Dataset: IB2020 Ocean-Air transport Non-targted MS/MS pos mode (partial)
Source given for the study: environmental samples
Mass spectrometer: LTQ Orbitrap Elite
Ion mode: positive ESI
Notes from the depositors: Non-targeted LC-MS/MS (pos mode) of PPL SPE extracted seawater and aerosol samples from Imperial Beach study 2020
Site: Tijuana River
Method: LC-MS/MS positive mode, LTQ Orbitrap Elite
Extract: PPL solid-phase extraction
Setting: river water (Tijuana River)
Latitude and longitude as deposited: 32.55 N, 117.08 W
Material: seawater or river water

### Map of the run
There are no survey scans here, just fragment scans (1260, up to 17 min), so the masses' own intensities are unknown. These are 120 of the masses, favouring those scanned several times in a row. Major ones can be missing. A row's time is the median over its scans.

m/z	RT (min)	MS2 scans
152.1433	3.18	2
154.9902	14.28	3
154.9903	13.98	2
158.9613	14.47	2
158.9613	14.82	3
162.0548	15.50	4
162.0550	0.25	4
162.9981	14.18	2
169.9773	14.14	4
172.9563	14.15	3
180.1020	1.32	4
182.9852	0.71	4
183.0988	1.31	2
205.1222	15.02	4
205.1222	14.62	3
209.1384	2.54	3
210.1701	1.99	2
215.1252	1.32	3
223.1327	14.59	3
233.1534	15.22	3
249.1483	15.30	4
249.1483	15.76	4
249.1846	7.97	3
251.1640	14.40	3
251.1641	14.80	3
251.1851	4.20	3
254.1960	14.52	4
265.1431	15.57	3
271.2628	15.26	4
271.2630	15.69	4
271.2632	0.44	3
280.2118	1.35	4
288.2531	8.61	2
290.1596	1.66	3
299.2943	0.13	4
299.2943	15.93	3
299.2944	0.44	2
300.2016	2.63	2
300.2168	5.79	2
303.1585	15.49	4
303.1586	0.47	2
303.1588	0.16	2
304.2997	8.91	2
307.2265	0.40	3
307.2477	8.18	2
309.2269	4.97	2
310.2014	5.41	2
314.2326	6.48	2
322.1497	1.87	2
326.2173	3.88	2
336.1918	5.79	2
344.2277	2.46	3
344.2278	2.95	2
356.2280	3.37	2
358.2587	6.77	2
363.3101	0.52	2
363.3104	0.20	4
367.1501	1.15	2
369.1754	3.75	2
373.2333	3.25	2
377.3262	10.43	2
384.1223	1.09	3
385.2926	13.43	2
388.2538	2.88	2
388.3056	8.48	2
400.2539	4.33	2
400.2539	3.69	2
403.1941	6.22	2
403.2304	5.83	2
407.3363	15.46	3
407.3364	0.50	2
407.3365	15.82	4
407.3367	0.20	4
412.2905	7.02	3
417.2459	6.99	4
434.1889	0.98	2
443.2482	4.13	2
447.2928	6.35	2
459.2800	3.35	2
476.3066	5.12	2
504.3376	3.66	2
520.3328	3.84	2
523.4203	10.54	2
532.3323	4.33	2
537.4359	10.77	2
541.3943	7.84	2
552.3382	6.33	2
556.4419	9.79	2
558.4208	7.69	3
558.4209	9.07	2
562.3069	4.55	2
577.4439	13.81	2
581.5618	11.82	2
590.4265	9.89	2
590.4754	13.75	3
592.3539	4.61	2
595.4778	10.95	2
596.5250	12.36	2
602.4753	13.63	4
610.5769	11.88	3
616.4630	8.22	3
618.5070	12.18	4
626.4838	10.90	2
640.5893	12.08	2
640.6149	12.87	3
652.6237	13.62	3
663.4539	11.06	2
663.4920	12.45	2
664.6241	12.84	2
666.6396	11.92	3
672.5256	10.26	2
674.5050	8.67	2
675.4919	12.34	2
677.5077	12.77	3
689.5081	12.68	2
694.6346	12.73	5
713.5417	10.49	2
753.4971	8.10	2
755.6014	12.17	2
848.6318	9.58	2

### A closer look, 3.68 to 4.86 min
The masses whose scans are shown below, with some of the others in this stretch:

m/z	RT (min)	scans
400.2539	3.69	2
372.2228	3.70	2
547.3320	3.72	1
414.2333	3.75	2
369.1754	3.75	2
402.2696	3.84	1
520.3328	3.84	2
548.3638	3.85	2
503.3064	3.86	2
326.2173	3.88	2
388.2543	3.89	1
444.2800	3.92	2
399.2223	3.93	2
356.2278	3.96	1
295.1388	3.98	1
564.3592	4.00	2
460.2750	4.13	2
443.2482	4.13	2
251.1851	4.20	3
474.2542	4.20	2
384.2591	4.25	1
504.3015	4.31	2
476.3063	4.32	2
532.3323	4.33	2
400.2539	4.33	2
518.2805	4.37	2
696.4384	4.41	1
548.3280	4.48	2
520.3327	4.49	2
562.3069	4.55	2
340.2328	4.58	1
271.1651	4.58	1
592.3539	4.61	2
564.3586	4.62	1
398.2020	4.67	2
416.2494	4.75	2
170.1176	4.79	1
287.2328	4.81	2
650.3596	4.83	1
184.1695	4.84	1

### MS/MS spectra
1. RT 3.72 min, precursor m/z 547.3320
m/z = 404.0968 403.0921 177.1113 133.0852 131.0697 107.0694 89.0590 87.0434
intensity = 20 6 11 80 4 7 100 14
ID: Likely dodecaethylene glycol, OCCOCCOCCOCCOCCOCCOCCOCCOCCOCCOCCOCCO (C24H50O13, [M+H]+). Class: Organooxygen compounds.
Fragment ions: m/z 87.0434 C4H7O2+; m/z 89.0590 C4H9O2+; m/z 107.0694 C4H11O3+; m/z 131.0697 C6H11O3+; m/z 133.0852 C6H13O3+; m/z 177.1113 C8H17O4+
Structure candidates for C24H50O13 [M+H]+, most likely first: dodecaethylene glycol, OCCOCCOCCOCCOCCOCCOCCOCCOCCOCCOCCOCCO (82%); none of these (18%)

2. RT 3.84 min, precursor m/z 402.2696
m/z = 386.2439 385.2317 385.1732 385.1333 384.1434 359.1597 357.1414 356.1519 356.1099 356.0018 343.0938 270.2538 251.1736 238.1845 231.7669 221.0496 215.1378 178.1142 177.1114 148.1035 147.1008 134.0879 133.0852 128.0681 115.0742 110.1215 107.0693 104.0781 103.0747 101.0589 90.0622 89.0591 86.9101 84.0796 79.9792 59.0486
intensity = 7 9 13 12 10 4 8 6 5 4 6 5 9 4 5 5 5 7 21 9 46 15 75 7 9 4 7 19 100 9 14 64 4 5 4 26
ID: Likely COCCOCCOCCOCCOCCOCCOCCOCCO (C17H36O9, [M+NH4]+).
Fragment ions: m/z 59.0486 C3H7O+; m/z 89.0591 C4H9O2+; m/z 101.0589 C5H9O2+; m/z 103.0747 C5H11O2+; m/z 107.0693 C4H11O3+; m/z 115.0742 C6H11O2+; m/z 133.0852 C6H13O3+; m/z 147.1008 C7H15O3+; m/z 177.1114 C8H17O4+
Structure candidates for C17H36O9 [M+NH4]+, most likely first: COCCOCCOCCOCCOCCOCCOCCOCCO (73%); none of these (27%)

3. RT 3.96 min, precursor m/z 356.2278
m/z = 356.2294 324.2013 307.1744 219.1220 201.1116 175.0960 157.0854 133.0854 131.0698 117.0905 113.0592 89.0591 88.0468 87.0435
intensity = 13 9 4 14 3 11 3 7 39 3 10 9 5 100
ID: Ion C15H34NO8+, likely [M+NH4]+ of C15H30O8; structure open.
Fragment ions: m/z 87.0435 C4H7O2+; m/z 89.0591 C4H9O2+; m/z 113.0592 C6H9O2+; m/z 131.0698 C6H11O3+; m/z 133.0854 C6H13O3+; m/z 175.0960 C8H15O4+; m/z 356.2294 precursor

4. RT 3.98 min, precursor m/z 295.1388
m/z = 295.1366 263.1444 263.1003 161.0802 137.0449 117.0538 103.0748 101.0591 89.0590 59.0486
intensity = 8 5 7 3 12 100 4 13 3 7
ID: Ion C12H23O8+, likely [M+H]+ of C12H22O8; structure open.
Fragment ions: m/z 59.0486 C3H7O+; m/z 101.0591 C5H9O2+ loss of C7H14O6; m/z 103.0748 C5H11O2+ loss of C7H12O6; m/z 117.0538 C5H9O3+ loss of C7H14O5; m/z 295.1366 precursor
Structure candidates for C12H22O8 [M+H]+, most likely first: COC(=O)COCCOCCOCCOCC(=O)OC (18%); O=C(O)CCOCCOCCOCCOCCC(=O)O (6%); COCC(=O)OCCOCCOCCOC(=O)COC (3%); none of these (73%)

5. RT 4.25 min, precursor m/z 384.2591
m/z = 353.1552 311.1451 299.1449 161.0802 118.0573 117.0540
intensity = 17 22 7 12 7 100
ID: Tentative composition C17H38NO8+.
Fragment ions: m/z 117.0540 C5H9O3+; m/z 161.0802 C7H13O4+

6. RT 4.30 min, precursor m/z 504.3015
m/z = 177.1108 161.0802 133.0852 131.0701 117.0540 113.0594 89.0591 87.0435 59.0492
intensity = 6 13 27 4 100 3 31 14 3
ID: Likely COC(=O)COCCOCCOCCOCCOCCOCCOCCOCCOCCO (C21H42O12, [M+NH4]+).
Fragment ions: m/z 87.0435 C4H7O2+; m/z 89.0591 C4H9O2+; m/z 117.0540 C5H9O3+; m/z 133.0852 C6H13O3+; m/z 161.0802 C7H13O4+; m/z 177.1108 C8H17O4+
Structure candidates for C21H42O12 [M+NH4]+, most likely first: COC(=O)COCCOCCOCCOCCOCCOCCOCCOCCOCCO (78%); none of these (22%)

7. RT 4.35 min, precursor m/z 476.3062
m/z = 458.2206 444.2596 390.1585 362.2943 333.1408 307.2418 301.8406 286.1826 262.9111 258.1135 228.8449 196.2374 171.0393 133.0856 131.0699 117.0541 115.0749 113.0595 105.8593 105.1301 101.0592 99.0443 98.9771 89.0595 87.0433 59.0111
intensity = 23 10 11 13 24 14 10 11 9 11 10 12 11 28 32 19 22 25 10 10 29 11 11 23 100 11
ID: Tentatively decaethylene glycol, OCCOCCOCCOCCOCCOCCOCCOCCOCCOCCO (C20H42O11, [M+NH4]+).
Fragment ions: m/z 87.0433 C4H7O2+; m/z 89.0595 C4H9O2+; m/z 99.0443 C5H7O2+; m/z 101.0592 C5H9O2+; m/z 113.0595 C6H9O2+; m/z 115.0749 C6H11O2+; m/z 117.0541 C5H9O3+; m/z 131.0699 C6H11O3+; m/z 133.0856 C6H13O3+
Structure candidates for C20H42O11 [M+NH4]+, most likely first: decaethylene glycol, OCCOCCOCCOCCOCCOCCOCCOCCOCCOCCO (52%); CCOC(O)COCCOCCOCCOCCOCCOCCOCCOCCO (4%); none of these (44%)

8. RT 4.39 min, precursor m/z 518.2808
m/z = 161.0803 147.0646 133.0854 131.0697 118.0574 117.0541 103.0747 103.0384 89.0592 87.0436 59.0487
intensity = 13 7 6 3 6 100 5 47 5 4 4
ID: Tentatively COC(=O)COCCOCCOCCOCCOCCOCCOCCOCCOCC(=O)O (C21H40O13, [M+NH4]+).
Fragment ions: m/z 59.0487 C3H7O+; m/z 89.0592 C4H9O2+; m/z 103.0384 C4H7O3+; m/z 103.0747 C5H11O2+; m/z 117.0541 C5H9O3+; m/z 133.0854 C6H13O3+; m/z 147.0646 C6H11O4+; m/z 161.0803 C7H13O4+
Structure candidates for C21H40O13 [M+NH4]+, most likely first: COC(=O)COCCOCCOCCOCCOCCOCCOCCOCCOCC(=O)O (67%); none of these (33%)

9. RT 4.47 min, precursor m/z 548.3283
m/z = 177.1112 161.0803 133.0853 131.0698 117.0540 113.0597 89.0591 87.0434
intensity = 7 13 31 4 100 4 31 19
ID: Likely COC(=O)COCCOCCOCCOCCOCCOCCOCCOCCOCCOCCO (C23H46O13, [M+NH4]+).
Fragment ions: m/z 87.0434 C4H7O2+; m/z 89.0591 C4H9O2+; m/z 113.0597 C6H9O2+; m/z 117.0540 C5H9O3+; m/z 131.0698 C6H11O3+; m/z 133.0853 C6H13O3+; m/z 161.0803 C7H13O4+; m/z 177.1112 C8H17O4+
Structure candidates for C23H46O13 [M+NH4]+, most likely first: COC(=O)COCCOCCOCCOCCOCCOCCOCCOCCOCCOCCO (72%); O=C(O)CCOCCOCCOCCOCCOCCOCCOCCOCCOCCOCCO (4%); none of these (24%)

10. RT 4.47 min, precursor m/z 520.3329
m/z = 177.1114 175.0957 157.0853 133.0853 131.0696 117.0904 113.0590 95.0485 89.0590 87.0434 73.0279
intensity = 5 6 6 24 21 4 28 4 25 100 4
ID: Likely undecaethylene glycol, OCCOCCOCCOCCOCCOCCOCCOCCOCCOCCOCCO (C22H46O12, [M+NH4]+).
Fragment ions: m/z 73.0279 C3H5O2+; m/z 87.0434 C4H7O2+; m/z 89.0590 C4H9O2+; m/z 95.0485 C6H7O+; m/z 113.0590 C6H9O2+; m/z 117.0904 C6H13O2+; m/z 131.0696 C6H11O3+; m/z 133.0853 C6H13O3+; m/z 157.0853 C8H13O3+; m/z 175.0957 C8H15O4+; m/z 177.1114 C8H17O4+
Structure candidates for C22H46O12 [M+NH4]+, most likely first: undecaethylene glycol, OCCOCCOCCOCCOCCOCCOCCOCCOCCOCCOCCO (71%); none of these (29%)

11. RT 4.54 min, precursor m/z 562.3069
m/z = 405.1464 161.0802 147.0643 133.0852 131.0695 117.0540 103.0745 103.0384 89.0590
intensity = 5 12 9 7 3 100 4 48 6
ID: Tentatively COC(=O)COCCOCCOCCOCCOCCOCCOCCOCCOCCOCC(=O)O (C23H44O14, [M+NH4]+).
Fragment ions: m/z 89.0590 C4H9O2+; m/z 103.0384 C4H7O3+; m/z 103.0745 C5H11O2+; m/z 117.0540 C5H9O3+; m/z 133.0852 C6H13O3+; m/z 147.0643 C6H11O4+; m/z 161.0802 C7H13O4+
Structure candidates for C23H44O14 [M+NH4]+, most likely first: COC(=O)COCCOCCOCCOCCOCCOCCOCCOCCOCCOCC(=O)O (63%); none of these (37%)

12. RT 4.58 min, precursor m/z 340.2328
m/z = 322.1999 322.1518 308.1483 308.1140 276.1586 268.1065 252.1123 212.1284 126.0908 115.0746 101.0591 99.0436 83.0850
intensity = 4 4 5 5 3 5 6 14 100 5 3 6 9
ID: Tentative composition C15H34NO7+. This spectrum alone may not be enough to confirm it.
Fragment ions: m/z 83.0850 C6H11+; m/z 99.0436 C5H7O2+; m/z 115.0746 C6H11O2+

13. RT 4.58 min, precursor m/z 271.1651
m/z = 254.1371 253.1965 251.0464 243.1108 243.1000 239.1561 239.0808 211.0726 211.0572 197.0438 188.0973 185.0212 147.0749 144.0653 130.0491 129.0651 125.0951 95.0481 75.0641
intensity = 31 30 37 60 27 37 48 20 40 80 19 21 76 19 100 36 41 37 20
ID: Tentative composition C13H23N2O4+.

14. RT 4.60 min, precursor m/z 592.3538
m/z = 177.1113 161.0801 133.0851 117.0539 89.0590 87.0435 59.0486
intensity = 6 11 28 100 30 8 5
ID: Likely COC(=O)COCCOCCOCCOCCOCCOCCOCCOCCOCCOCCOCCO (C25H50O14, [M+NH4]+).
Fragment ions: m/z 59.0486 C3H7O+; m/z 87.0435 C4H7O2+; m/z 89.0590 C4H9O2+; m/z 117.0539 C5H9O3+; m/z 133.0851 C6H13O3+; m/z 161.0801 C7H13O4+; m/z 177.1113 C8H17O4+
Structure candidates for C25H50O14 [M+NH4]+, most likely first: COC(=O)COCCOCCOCCOCCOCCOCCOCCOCCOCCOCCOCCO (74%); none of these (26%)

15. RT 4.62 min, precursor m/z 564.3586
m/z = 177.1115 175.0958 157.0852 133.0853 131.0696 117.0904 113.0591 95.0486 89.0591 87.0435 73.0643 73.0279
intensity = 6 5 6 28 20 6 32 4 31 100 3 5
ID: Likely dodecaethylene glycol, OCCOCCOCCOCCOCCOCCOCCOCCOCCOCCOCCOCCO (C24H50O13, [M+NH4]+).
Fragment ions: m/z 73.0279 C3H5O2+; m/z 87.0435 C4H7O2+; m/z 89.0591 C4H9O2+; m/z 95.0486 C6H7O+; m/z 113.0591 C6H9O2+; m/z 117.0904 C6H13O2+; m/z 131.0696 C6H11O3+; m/z 133.0853 C6H13O3+; m/z 157.0852 C8H13O3+; m/z 175.0958 C8H15O4+; m/z 177.1115 C8H17O4+
Structure candidates for C24H50O13 [M+NH4]+, most likely first: dodecaethylene glycol, OCCOCCOCCOCCOCCOCCOCCOCCOCCOCCOCCOCCO (86%); none of these (14%)

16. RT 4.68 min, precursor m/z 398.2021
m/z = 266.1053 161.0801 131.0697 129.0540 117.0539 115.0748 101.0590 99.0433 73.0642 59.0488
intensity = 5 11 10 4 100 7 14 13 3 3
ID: Tentative composition C16H32NO10+.
Fragment ions: m/z 99.0433 C5H7O2+; m/z 101.0590 C5H9O2+; m/z 115.0748 C6H11O2+; m/z 117.0539 C5H9O3+; m/z 129.0540 C6H9O3+; m/z 131.0697 C6H11O3+; m/z 161.0801 C7H13O4+

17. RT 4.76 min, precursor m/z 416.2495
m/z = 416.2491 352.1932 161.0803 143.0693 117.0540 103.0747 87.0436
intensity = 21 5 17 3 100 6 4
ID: [M+NH4]+ of C17H34O10; a weak lead is COC(=O)COCCOCCOCCOCCOCCOCCOCCO or something close to it. Class: Carboxylic acids and derivatives.
Fragment ions: m/z 87.0436 C4H7O2+; m/z 103.0747 C5H11O2+; m/z 117.0540 C5H9O3+; m/z 161.0803 C7H13O4+; m/z 416.2491 precursor
Structure candidates for C17H34O10 [M+NH4]+, most likely first: COC(=O)COCCOCCOCCOCCOCCOCCOCCO (39%); O=C(O)CCOCCOCCOCCOCCOCCOCCOCCO (8%); none of these (53%)

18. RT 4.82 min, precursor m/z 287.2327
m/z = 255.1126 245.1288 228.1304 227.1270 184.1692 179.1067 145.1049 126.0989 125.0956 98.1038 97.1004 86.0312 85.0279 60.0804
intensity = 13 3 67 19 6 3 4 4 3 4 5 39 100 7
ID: Tentative composition C15H31N2O3+. This scan alone may not settle the call.

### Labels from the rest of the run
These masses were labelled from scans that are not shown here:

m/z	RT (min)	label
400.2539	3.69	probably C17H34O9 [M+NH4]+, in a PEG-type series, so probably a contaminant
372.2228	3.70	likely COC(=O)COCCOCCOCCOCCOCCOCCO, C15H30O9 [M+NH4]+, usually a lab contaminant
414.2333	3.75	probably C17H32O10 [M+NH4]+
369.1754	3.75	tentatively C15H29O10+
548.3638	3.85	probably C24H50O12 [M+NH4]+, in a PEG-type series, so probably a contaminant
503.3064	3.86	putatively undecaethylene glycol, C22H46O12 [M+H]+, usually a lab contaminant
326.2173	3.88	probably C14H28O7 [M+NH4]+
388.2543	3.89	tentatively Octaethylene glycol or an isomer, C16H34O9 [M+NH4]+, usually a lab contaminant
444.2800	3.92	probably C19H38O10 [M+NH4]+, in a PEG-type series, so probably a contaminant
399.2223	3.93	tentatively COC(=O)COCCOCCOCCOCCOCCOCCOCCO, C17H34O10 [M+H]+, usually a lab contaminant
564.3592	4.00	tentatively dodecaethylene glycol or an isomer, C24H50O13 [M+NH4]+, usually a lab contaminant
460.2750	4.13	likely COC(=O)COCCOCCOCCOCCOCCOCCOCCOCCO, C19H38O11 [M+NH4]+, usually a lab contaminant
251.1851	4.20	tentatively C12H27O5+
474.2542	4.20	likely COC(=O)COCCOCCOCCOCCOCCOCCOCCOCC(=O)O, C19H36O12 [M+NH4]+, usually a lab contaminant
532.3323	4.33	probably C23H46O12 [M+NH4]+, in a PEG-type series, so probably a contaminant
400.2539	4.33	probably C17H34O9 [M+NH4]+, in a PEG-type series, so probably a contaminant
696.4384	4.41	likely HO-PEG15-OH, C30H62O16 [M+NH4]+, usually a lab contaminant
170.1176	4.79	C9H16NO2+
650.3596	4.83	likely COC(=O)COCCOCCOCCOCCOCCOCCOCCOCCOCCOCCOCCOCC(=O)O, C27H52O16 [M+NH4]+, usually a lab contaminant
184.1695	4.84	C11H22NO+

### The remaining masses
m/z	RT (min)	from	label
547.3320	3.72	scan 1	likely dodecaethylene glycol, C24H50O13 [M+H]+, usually a lab contaminant
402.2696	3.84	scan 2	likely COCCOCCOCCOCCOCCOCCOCCOCCO, C17H36O9 [M+NH4]+, usually a lab contaminant
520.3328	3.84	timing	probably [M+NH4]+ of the molecule that gives 503.3064 (putatively undecaethylene glycol), usually a lab contaminant
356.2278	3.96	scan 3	probably C15H30O8 [M+NH4]+, in a PEG-type series, so probably a contaminant
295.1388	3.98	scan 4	probably C12H22O8 [M+H]+
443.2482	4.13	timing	probably [M+H]+ of the molecule that gives 460.2750 (likely COC(=O)COCCOCCOCCOCCOCCOCCOCCOCCO), usually a lab contaminant
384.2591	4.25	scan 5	tentatively C17H38NO8+
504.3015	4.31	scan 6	likely COC(=O)COCCOCCOCCOCCOCCOCCOCCOCCOCCO, C21H42O12 [M+NH4]+, usually a lab contaminant
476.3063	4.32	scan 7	tentatively decaethylene glycol, C20H42O11 [M+NH4]+, usually a lab contaminant
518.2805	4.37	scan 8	tentatively COC(=O)COCCOCCOCCOCCOCCOCCOCCOCCOCC(=O)O, C21H40O13 [M+NH4]+, usually a lab contaminant
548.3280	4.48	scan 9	likely COC(=O)COCCOCCOCCOCCOCCOCCOCCOCCOCCOCCO, C23H46O13 [M+NH4]+, usually a lab contaminant
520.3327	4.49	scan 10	likely undecaethylene glycol, C22H46O12 [M+NH4]+, usually a lab contaminant
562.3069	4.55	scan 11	tentatively COC(=O)COCCOCCOCCOCCOCCOCCOCCOCCOCCOCC(=O)O, C23H44O14 [M+NH4]+, usually a lab contaminant
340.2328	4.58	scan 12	tentatively C15H34NO7+
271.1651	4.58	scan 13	tentatively C13H23N2O4+
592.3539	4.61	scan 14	likely COC(=O)COCCOCCOCCOCCOCCOCCOCCOCCOCCOCCOCCO, C25H50O14 [M+NH4]+, usually a lab contaminant
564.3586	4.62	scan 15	likely dodecaethylene glycol, C24H50O13 [M+NH4]+, usually a lab contaminant
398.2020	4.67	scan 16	tentatively C16H32NO10+
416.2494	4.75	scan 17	tentatively COC(=O)COCCOCCOCCOCCOCCOCCOCCO or an isomer, C17H34O10 [M+NH4]+, usually a lab contaminant
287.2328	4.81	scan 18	tentatively C15H31N2O3+

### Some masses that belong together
- At 3.86 min, 2 masses probably come from one molecule, putatively undecaethylene glycol (C22H46O12), usually a lab contaminant: 503.3064 [M+H]+ and 520.3328 [M+NH4]+.
- At 4.13 min, 2 masses probably come from one molecule, likely COC(=O)COCCOCCOCCOCCOCCOCCOCCOCCO (C19H38O11), usually a lab contaminant: 460.2750 [M+NH4]+ and 443.2482 [M+H]+.